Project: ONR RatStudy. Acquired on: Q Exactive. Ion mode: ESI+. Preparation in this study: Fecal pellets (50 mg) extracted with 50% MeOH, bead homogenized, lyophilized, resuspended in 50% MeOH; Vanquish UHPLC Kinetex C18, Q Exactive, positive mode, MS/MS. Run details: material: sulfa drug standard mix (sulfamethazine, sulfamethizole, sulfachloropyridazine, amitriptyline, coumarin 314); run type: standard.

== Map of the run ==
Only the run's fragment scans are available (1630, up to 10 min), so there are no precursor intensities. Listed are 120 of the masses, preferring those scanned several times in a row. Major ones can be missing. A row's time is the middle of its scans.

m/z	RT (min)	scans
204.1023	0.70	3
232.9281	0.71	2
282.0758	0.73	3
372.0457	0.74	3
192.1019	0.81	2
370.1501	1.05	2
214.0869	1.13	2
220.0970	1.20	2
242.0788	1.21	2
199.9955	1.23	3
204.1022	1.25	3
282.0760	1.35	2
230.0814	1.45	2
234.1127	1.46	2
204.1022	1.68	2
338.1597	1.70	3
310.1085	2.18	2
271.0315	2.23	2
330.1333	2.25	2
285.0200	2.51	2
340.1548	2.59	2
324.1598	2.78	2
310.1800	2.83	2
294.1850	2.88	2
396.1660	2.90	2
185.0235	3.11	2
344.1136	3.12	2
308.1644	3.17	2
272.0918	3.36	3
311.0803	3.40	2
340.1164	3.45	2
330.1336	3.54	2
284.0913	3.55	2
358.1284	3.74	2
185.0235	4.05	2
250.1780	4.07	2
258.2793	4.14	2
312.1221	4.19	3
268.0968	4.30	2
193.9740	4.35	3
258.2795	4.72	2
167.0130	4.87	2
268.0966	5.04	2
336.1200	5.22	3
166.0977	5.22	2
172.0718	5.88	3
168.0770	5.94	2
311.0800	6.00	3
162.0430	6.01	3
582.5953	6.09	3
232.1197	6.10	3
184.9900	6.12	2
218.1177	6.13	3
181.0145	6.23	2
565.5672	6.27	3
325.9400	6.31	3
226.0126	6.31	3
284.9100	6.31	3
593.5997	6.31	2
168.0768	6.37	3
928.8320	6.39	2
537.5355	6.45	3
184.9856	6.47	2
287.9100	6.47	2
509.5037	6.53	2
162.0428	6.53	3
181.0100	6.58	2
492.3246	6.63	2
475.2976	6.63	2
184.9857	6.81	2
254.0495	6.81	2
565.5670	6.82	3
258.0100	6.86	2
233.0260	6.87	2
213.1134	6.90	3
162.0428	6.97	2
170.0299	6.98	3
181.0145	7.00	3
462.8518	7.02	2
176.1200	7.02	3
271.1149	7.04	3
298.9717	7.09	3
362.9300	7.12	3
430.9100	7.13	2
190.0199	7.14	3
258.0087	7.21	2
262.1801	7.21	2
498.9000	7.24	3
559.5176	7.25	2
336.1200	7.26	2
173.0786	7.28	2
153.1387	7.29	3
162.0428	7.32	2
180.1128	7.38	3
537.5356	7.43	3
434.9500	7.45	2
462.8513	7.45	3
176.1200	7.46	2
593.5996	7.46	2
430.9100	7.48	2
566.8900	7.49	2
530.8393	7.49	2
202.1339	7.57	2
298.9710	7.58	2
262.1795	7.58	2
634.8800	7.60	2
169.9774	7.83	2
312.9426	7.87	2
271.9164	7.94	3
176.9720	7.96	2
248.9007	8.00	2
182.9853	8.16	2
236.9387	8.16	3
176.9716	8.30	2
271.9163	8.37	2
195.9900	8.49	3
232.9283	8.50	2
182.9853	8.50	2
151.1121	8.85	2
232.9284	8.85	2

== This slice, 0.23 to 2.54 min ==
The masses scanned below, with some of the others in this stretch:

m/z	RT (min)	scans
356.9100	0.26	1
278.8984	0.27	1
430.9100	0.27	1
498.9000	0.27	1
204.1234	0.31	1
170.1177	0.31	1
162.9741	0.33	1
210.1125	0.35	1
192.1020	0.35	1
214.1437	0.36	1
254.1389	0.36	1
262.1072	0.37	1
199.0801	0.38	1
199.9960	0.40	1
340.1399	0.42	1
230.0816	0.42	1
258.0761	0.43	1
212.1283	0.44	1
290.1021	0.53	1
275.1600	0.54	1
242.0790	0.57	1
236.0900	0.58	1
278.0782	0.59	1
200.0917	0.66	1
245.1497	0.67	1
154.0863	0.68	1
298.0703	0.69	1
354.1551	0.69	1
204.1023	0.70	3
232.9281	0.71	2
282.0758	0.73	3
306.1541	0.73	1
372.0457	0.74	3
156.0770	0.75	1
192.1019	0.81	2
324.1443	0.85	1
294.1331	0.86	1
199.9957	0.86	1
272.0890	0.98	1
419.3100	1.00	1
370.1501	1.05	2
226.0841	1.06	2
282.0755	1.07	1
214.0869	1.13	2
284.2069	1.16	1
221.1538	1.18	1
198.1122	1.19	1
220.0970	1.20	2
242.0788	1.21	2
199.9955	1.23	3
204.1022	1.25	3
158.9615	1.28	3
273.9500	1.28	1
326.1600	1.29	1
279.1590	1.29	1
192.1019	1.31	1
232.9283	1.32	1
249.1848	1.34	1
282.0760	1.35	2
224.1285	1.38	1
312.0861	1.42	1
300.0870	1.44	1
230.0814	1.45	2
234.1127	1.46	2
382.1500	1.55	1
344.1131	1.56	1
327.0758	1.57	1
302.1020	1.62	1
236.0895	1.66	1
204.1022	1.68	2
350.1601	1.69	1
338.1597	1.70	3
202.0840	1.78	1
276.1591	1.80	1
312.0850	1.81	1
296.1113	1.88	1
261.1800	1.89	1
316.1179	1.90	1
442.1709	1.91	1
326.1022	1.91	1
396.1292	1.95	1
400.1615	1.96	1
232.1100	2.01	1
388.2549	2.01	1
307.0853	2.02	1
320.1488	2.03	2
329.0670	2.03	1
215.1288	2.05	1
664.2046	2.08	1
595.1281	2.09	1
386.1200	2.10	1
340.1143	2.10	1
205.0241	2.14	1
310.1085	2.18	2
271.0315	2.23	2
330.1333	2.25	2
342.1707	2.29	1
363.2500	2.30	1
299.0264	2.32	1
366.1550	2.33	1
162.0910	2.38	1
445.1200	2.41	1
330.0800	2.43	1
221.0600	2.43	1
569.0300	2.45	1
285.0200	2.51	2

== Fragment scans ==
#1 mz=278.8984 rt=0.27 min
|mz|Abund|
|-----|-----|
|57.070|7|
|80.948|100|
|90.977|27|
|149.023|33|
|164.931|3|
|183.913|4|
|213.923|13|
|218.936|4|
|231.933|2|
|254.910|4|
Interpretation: Likely inorganic or metal-containing ion.

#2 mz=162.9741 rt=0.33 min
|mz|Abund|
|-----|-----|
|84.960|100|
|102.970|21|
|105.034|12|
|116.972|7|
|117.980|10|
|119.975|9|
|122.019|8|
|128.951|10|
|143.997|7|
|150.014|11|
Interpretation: Likely inorganic or metal-containing ion.

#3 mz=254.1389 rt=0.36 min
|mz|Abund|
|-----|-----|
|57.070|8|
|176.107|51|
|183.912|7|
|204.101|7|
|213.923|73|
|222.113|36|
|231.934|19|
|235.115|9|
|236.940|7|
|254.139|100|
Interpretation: Losses from the precursor: CH4O to 222.113. Fragments with one fitting formula: 57.070 C4H9+.

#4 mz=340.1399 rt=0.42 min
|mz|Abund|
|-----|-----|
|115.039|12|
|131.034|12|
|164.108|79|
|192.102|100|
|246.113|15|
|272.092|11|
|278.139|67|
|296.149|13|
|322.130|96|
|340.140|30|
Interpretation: Ion formula probably C16H22NO7+.
Peaks:
115.039: C5H7O3+
131.034: C5H7O4+
164.108: C10H14NO+
192.102: C11H14NO2+
246.113: C14H16NO3+ (C2H6O4 lost)
272.092: C15H14NO4+
278.139: C15H20NO4+ (CH2O3 lost)
296.149: C15H22NO5+ (CO2 lost)
322.130: C16H20NO6+ (H2O lost)
340.140: C16H22NO7+ precursor

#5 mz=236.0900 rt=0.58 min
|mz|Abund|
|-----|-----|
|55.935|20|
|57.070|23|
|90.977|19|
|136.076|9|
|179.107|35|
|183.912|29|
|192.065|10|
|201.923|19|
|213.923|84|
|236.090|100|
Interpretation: Ion formula probably C12H14NO4+. This scan alone may not settle the call.

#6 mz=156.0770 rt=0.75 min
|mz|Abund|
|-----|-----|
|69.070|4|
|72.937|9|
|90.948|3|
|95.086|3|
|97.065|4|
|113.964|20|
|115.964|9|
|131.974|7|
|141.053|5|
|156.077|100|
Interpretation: Likely formula C6H9N3O2 ([M+H]+, ion C6H10N3O2+).

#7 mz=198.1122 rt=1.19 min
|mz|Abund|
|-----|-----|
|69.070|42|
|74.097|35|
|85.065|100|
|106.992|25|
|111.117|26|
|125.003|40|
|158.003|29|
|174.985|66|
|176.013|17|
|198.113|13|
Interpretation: Likely formula C10H15NO3 ([M+H]+, ion C10H16NO3+).
Peaks:
69.070: C5H9+
74.097: C4H12N+
85.065: C5H9O+
111.117: C8H15+ (C2HNO3 lost)
198.113: C10H16NO3+ precursor

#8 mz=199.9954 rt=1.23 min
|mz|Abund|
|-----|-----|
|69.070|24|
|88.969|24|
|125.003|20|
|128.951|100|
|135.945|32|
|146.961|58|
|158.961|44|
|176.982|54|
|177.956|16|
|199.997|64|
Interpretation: Likely inorganic or metal-containing ion.

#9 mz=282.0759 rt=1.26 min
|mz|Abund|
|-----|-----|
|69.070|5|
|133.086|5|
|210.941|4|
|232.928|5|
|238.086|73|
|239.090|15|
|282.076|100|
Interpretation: Likely formula C16H11NO4 ([M+H]+, ion C16H12NO4+).
Peaks:
238.086: C15H12NO2+ (CO2 lost)
282.076: C16H12NO4+ precursor

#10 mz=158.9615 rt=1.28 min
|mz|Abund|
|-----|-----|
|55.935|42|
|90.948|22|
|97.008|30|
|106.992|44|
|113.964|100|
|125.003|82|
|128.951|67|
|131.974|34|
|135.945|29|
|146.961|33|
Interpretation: Likely salt cluster ion.

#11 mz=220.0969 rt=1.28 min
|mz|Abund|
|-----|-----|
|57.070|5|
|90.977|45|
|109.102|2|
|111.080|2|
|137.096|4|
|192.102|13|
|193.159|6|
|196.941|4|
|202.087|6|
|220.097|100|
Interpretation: Ion formula probably C12H14NO3+.

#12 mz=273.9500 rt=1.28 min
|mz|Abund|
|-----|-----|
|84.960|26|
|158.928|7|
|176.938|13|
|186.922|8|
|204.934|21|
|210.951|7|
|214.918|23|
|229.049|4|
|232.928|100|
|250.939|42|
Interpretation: Likely inorganic or metal-containing ion.

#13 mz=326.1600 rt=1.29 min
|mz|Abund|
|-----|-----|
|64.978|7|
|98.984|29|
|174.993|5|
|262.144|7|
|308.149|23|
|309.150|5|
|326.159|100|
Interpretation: Ion formula probably C16H24NO6+.

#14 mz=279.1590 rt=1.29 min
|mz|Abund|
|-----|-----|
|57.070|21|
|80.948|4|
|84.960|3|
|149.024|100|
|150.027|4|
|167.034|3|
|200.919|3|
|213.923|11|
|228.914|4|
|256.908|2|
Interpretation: Likely formula C16H22O4 ([M+H]+, ion C16H23O4+). Class: Benzene and substituted derivatives.
Peaks:
57.070: C4H9+
149.024: C8H5O3+

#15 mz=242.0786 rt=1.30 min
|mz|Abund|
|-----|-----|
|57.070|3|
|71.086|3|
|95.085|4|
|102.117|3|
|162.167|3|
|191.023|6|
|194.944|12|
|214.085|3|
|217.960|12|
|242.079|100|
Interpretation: Ion formula probably C12H13NNaO3+. This ion alone may not settle the call.

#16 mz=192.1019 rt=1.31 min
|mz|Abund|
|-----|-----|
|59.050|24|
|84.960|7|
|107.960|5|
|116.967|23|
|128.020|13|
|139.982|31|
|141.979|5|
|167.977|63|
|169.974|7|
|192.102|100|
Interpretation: Ion formula probably C11H14NO2+.

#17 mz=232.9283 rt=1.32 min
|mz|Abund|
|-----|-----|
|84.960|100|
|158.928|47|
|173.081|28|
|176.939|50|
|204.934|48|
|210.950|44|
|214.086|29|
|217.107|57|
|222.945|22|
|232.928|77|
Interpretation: Likely inorganic or metal-containing ion.

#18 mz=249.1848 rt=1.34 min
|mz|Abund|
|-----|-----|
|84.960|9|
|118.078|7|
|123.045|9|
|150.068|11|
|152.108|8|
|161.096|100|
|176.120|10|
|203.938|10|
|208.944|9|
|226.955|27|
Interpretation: Ion formula probably C16H25O2+. This scan alone may not settle the call.
Ranked candidates for C16H24O2 [M+H]+:
Octyl phenylacetate, CCCCCCCCOC(=O)Cc1ccccc1, p=7%
2-methyl-5-non-5-enylbenzene-1,3-diol, CCCC=CCCCCc1cc(O)c(C)c(O)c1, p=4%
2,5-bis(3-methylbutyl)cyclohexa-2,5-diene-1,4-dione, CC(C)CCC1=CC(=O)C(CCC(C)C)=CC1=O, p=3%
none of these, p=86%
Peaks:
123.045: C7H7O2+
161.096: C11H13O+ (C5H12O lost)

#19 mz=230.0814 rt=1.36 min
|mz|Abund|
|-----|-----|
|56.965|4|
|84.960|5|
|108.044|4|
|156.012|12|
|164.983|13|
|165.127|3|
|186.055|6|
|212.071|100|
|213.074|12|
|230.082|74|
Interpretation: Ion formula probably C13H12NO3+.
Peaks:
108.044: C6H6NO+
186.055: C11H8NO2+ (C2H4O lost)
212.071: C13H10NO2+ (H2O lost)
230.082: C13H12NO3+ precursor

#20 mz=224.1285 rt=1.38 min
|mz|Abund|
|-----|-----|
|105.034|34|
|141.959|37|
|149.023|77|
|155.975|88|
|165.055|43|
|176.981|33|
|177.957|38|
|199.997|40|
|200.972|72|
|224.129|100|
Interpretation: Ion formula probably C12H18NO3+. Some main peaks are unassigned, so the spectrum may be mixed.

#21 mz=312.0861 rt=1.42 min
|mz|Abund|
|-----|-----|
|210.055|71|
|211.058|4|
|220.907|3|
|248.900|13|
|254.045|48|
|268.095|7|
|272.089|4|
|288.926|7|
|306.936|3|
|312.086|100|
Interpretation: Unknown.

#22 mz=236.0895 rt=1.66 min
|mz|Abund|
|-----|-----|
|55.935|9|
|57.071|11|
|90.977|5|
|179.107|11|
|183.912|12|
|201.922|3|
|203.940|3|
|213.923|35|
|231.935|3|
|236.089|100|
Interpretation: The ion is C10H15NNaO4+. This ion alone may not settle the call.

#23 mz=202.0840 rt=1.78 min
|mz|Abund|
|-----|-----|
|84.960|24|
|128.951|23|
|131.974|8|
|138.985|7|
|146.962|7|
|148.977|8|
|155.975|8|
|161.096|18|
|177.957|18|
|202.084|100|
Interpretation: Reads as calcium adduct ion (CaC6H19O3Na+).

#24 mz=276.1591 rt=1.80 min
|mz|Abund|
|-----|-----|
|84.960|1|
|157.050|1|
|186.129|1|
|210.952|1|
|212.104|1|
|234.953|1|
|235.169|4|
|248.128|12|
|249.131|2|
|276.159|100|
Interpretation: Losses from the precursor: C2H4 to 248.128.

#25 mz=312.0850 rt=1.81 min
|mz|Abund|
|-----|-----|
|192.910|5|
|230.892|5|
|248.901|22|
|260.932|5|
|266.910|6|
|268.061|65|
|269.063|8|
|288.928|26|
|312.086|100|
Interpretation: Ion formula probably C12H19KNO6+. This ion alone may not settle the call.
Peaks:
268.061: C10H15KNO5+ (C2H4O lost)
312.086: C12H19KNO6+ precursor

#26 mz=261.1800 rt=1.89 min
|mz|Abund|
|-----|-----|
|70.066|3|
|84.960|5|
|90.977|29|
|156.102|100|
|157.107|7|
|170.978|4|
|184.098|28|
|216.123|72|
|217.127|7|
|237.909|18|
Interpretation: Ion formula probably C12H25N2O4+.
Peaks:
156.102: C8H14NO2+
184.098: C9H14NO3+
216.123: C10H18NO4+ (C2H7N lost)

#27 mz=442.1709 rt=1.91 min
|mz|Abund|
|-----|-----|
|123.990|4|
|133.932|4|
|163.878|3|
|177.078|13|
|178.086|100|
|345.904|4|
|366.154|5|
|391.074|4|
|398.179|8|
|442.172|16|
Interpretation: Ion formula probably C20H28NO10+.
Peaks:
178.086: C10H12NO2+
366.154: C18H24NO7+ (C2H4O3 lost)
398.179: C19H28NO8+ (CO2 lost)
442.172: C20H28NO10+ precursor

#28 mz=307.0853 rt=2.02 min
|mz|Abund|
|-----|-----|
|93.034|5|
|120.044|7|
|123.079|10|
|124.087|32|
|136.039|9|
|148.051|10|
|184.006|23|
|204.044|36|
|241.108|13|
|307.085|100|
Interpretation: [M+H]+ of C13H14N4O3S, probably Cc1cc(C)nc(NS(=O)(=O)c2ccc(NC=O)cc2)n1. Class: Benzene and substituted derivatives.
Ranked candidates for C13H14N4O3S [M+H]+:
Cc1cc(C)nc(NS(=O)(=O)c2ccc(NC=O)cc2)n1, p=73%
none of these, p=27%
Peaks:
93.034: C6H5O+
120.044: C7H6NO+ (*c1ccc(NC=O)cc1)
124.087: C6H10N3+ (*Nc1nc(C)cc(C)n1)
136.039: C7H6NO2+
148.051: C7H6N3O+
184.006: C7H6NO3S+ (*S(=O)(=O)c1ccc(NC=O)cc1)
204.044: C6H10N3O3S+
241.108: C13H13N4O+ (H2O2S lost)
307.085: C13H15N4O3S+ precursor

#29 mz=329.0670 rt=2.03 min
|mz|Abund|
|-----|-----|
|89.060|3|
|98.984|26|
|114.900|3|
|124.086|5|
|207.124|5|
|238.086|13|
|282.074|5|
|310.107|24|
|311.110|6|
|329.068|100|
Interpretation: Comes out with scan 28, and the two masses fit one molecule, C13H14N4O3S, as [M+H]+ there and [M+Na]+ here. Tentatively Cc1cc(C)nc(NS(=O)(=O)c2ccc(NC=O)cc2)n1 (C13H14N4O3S, [M+Na]+). Class: Benzene and substituted derivatives. This ion alone may not settle the call.
Peaks:
124.086: C6H10N3+
329.068: C13H14N4NaO3S+ precursor

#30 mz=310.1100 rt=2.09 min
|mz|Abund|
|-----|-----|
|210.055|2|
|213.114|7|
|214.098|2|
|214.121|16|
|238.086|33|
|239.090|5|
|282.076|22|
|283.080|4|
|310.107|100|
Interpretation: Ion formula probably C18H16NO4+. This scan alone may not settle the call.
Peaks:
210.055: C13H8NO2+
238.086: C15H12NO2+ (C3H4O2 lost)
282.076: C16H12NO4+ (C2H4 lost)
310.107: C18H16NO4+ precursor

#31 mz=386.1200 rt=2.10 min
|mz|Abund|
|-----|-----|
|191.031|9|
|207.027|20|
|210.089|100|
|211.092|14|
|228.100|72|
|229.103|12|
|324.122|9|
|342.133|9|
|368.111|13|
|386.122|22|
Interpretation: Likely formula C18H21NO7 ([M+Na]+, ion C18H21NNaO7+).
Peaks:
191.031: C8H8NaO4+
207.027: C8H8NaO5+
210.089: C12H13NNaO+
228.100: C12H15NNaO2+
324.122: C17H19NNaO4+ (CH2O3 lost)
342.133: C17H21NNaO5+ (CO2 lost)
368.111: C18H19NNaO6+ (H2O lost)
386.122: C18H21NNaO7+ precursor

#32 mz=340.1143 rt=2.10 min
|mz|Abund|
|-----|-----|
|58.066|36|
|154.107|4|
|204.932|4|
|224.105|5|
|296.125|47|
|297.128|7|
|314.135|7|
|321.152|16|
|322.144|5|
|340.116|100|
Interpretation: Losses from the precursor: CO2 to 296.125. Fragments with one fitting formula: 58.066 C3H8N+.

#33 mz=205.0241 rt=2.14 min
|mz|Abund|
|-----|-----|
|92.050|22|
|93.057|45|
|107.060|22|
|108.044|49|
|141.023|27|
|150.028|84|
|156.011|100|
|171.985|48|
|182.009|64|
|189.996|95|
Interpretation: No confident match or formula.

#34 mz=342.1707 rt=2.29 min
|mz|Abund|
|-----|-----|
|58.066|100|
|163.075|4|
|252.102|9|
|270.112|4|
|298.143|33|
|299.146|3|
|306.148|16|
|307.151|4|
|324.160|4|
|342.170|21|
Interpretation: The ion is C20H24NO4+.
Peaks:
58.066: C3H8N+
252.102: C16H14NO2+ (C4H10O2 lost)
298.143: C18H20NO3+ (C2H4O lost)
306.148: C20H20NO2+ (2 H2O lost)
342.170: C20H24NO4+ precursor

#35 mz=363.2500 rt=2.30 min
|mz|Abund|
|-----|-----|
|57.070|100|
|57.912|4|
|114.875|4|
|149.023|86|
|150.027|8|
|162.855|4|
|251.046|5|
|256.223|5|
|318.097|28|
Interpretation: Tentatively Diheptyl phthalate, CCCCCCCOC(=O)c1ccccc1C(=O)OCCCCCCC or a related isomer (C22H34O4, [M+H]+). Class: Benzene and substituted derivatives.
Peaks:
57.070: C4H9+
149.023: C8H5O3+

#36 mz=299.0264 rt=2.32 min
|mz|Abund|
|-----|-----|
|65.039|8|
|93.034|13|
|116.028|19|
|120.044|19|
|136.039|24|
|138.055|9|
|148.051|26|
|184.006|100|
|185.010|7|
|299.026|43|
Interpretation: Level 3: related to the [M+H]+ ion of sulfamethizole, Cc1nnc(NS(=O)(=O)c2ccc(N)cc2)s1, with +CO (+27.9949 Da). (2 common, 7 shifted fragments) Formula C10H10N4O3S2, [M+H]+. The scaffold is a hypothesis.
Peaks:
65.039: C5H5+
93.034: C6H5O+
116.028: C3H6N3S+
120.044: C7H6NO+
136.039: C7H6NO2+
138.055: C7H8NO2+
148.051: C7H6N3O+
184.006: C7H6NO3S+
299.026: C10H11N4O3S2+ precursor

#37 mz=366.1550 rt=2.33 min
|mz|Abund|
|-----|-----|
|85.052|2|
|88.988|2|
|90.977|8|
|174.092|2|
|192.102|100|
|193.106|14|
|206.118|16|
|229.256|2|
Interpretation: Ion formula probably C18H24NO7+. This ion alone may not settle the call.
Peaks:
192.102: C11H14NO2+
206.118: C12H16NO2+

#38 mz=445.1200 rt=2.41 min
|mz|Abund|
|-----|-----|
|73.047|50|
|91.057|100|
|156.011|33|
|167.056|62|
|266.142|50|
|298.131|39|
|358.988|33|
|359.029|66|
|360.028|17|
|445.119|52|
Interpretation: Likely siloxane background ion.

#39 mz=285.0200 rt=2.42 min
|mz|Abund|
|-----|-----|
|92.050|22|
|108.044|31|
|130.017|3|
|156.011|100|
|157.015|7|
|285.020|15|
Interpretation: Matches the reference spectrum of Sulfachloropyridazine. Formula C10H9ClN4O2S, ion [M+H]+, structure Nc1ccc(S(=O)(=O)Nc2ccc(Cl)nn2)cc1. Alternative with the same formula: Sulfaclozine (Nc1ccc(S(=O)(=O)Nc2cncc(Cl)n2)cc1). Compound class: Benzenoids / Benzene and substituted derivatives.
Peaks:
92.050: C6H6N+
108.044: C6H6NO+
130.017: C4H5ClN3+
156.011: C6H6NO2S+
285.020: C10H10ClN4O2S+ precursor

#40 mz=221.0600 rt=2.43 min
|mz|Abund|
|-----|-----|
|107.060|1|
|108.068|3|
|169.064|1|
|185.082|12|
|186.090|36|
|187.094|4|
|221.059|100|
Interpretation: Likely formula C10H9ClN4 ([M+H]+, ion C10H10ClN4+).
Ranked candidates for C10H9ClN4 [M+H]+:
4-N-(6-chloropyridazin-3-yl)benzene-1,4-diamine, Nc1ccc(Nc2ccc(Cl)nn2)cc1, p=25%
4-N-(5-chloropyrimidin-2-yl)benzene-1,4-diamine, Nc1ccc(Nc2ncc(Cl)cn2)cc1, p=4%
Nc1ccc(Nc2nccc(Cl)n2)cc1 (in silico), p=3%
none of these, p=68%
Peaks:
185.082: C10H9N4+ (HCl lost)
221.059: C10H10ClN4+ precursor

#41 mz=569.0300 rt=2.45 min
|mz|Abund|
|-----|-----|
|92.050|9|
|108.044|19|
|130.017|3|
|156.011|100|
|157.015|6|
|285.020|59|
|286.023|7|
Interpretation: Elutes with scan 39, and together they fit one molecule, C10H9ClN4O2S, as [M+H]+ there and [2M+H]+ here. The ion is then C20H19Cl2N8O4S2+.
Peaks:
92.050: C6H6N+
108.044: C6H6NO+

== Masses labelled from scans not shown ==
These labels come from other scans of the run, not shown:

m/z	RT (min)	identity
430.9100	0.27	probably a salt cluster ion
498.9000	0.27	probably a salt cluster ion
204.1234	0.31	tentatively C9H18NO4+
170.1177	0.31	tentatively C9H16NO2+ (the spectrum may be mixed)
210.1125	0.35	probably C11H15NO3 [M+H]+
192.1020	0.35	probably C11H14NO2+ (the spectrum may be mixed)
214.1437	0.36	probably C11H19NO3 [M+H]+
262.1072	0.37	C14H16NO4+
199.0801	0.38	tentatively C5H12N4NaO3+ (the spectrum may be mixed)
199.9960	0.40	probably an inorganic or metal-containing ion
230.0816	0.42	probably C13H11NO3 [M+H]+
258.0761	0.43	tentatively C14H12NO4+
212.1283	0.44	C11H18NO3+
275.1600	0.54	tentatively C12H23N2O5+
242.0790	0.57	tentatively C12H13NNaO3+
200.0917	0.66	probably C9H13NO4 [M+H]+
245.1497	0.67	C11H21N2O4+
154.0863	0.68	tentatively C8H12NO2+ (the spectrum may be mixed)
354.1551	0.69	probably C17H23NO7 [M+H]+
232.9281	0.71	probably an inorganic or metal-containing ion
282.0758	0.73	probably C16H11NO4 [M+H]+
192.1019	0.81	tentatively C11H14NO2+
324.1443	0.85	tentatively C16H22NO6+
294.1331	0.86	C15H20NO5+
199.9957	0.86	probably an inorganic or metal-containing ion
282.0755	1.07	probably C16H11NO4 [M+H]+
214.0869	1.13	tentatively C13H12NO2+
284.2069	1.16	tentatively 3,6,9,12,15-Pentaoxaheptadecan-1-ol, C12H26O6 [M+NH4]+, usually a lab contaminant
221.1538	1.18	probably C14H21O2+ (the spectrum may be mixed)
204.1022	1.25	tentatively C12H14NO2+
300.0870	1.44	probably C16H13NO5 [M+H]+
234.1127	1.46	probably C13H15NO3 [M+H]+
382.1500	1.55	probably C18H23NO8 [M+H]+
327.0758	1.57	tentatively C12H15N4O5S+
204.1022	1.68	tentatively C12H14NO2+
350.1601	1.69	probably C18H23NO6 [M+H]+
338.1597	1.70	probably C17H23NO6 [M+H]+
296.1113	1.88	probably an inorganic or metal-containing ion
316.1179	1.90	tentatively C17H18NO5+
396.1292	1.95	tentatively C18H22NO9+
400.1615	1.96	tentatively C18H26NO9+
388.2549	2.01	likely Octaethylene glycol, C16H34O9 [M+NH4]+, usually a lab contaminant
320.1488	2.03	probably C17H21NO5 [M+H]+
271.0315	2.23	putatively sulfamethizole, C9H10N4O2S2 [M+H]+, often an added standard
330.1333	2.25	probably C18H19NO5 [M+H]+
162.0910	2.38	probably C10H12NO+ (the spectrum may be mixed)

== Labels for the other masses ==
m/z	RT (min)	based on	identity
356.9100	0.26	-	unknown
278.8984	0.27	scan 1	probably an inorganic or metal-containing ion
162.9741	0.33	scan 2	probably an inorganic or metal-containing ion
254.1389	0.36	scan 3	unknown
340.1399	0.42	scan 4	tentatively C16H22NO7+
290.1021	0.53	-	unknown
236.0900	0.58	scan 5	tentatively C12H14NO4+
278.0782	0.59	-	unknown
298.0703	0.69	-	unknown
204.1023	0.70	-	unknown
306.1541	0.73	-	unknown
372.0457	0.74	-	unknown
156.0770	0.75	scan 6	probably C6H9N3O2 [M+H]+
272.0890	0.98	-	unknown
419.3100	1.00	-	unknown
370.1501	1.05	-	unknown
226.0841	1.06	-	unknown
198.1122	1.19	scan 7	probably C10H15NO3 [M+H]+
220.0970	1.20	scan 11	tentatively C12H14NO3+
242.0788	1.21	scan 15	tentatively C12H13NNaO3+
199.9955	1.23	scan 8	probably an inorganic or metal-containing ion
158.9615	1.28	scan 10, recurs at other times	probably a salt cluster ion (perhaps background, or a peak's tail)
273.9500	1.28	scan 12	probably an inorganic or metal-containing ion
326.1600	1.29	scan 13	tentatively C16H24NO6+
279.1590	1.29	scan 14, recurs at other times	probably C16H22O4 [M+H]+ (perhaps background, or a peak's tail)
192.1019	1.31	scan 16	tentatively C11H14NO2+
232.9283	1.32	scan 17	probably an inorganic or metal-containing ion
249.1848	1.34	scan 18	tentatively C16H25O2+
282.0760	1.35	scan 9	probably C16H11NO4 [M+H]+
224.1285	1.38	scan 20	tentatively C12H18NO3+ (the spectrum may be mixed)
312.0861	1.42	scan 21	unknown
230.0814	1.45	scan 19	tentatively C13H12NO3+
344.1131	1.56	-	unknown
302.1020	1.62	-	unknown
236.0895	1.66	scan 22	probably C10H15NNaO4+
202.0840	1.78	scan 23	probably a calcium adduct ion
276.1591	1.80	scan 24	unknown
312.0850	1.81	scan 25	tentatively C12H19KNO6+
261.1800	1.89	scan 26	tentatively C12H25N2O4+
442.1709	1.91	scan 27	tentatively C20H28NO10+
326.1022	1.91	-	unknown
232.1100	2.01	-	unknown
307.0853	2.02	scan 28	likely Cc1cc(C)nc(NS(=O)(=O)c2ccc(NC=O)cc2)n1, C13H14N4O3S [M+H]+
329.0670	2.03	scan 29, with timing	probably [M+Na]+ of the molecule that gives 307.0853 (likely Cc1cc(C)nc(NS(=O)(=O)c2ccc(NC=O)cc2)n1)
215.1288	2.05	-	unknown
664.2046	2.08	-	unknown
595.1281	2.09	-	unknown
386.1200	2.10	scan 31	probably C18H21NO7 [M+Na]+
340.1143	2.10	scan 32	unknown
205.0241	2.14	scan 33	unknown
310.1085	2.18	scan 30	tentatively C18H16NO4+
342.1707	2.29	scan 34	C20H24NO4+
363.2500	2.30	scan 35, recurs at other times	tentatively Diheptyl phthalate or an isomer, C22H34O4 [M+H]+, usually a lab contaminant (perhaps background, or a peak's tail)
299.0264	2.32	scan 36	probably C10H10N4O3S2 [M+H]+
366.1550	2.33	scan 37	tentatively C18H24NO7+
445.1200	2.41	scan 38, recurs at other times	probably a siloxane background ion (perhaps background, or a peak's tail)
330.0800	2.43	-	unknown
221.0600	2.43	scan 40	probably C10H9ClN4 [M+H]+
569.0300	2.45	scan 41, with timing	probably [2M+H]+ of the molecule that gives 285.0200 (putatively Sulfachloropyridazine or an isomer), often an added standard
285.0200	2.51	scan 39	putatively Sulfachloropyridazine or an isomer, C10H9ClN4O2S [M+H]+, often an added standard

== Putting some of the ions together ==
- At 2.02 min, 2 masses probably come from one molecule, likely Cc1cc(C)nc(NS(=O)(=O)c2ccc(NC=O)cc2)n1 (C13H14N4O3S): 307.0853 [M+H]+ and 329.0670 [M+Na]+.
- At 2.51 min, 2 masses probably come from one molecule, putatively Sulfachloropyridazine or an isomer (C10H9ClN4O2S), often an added standard: 285.0200 [M+H]+ and 569.0300 [2M+H]+.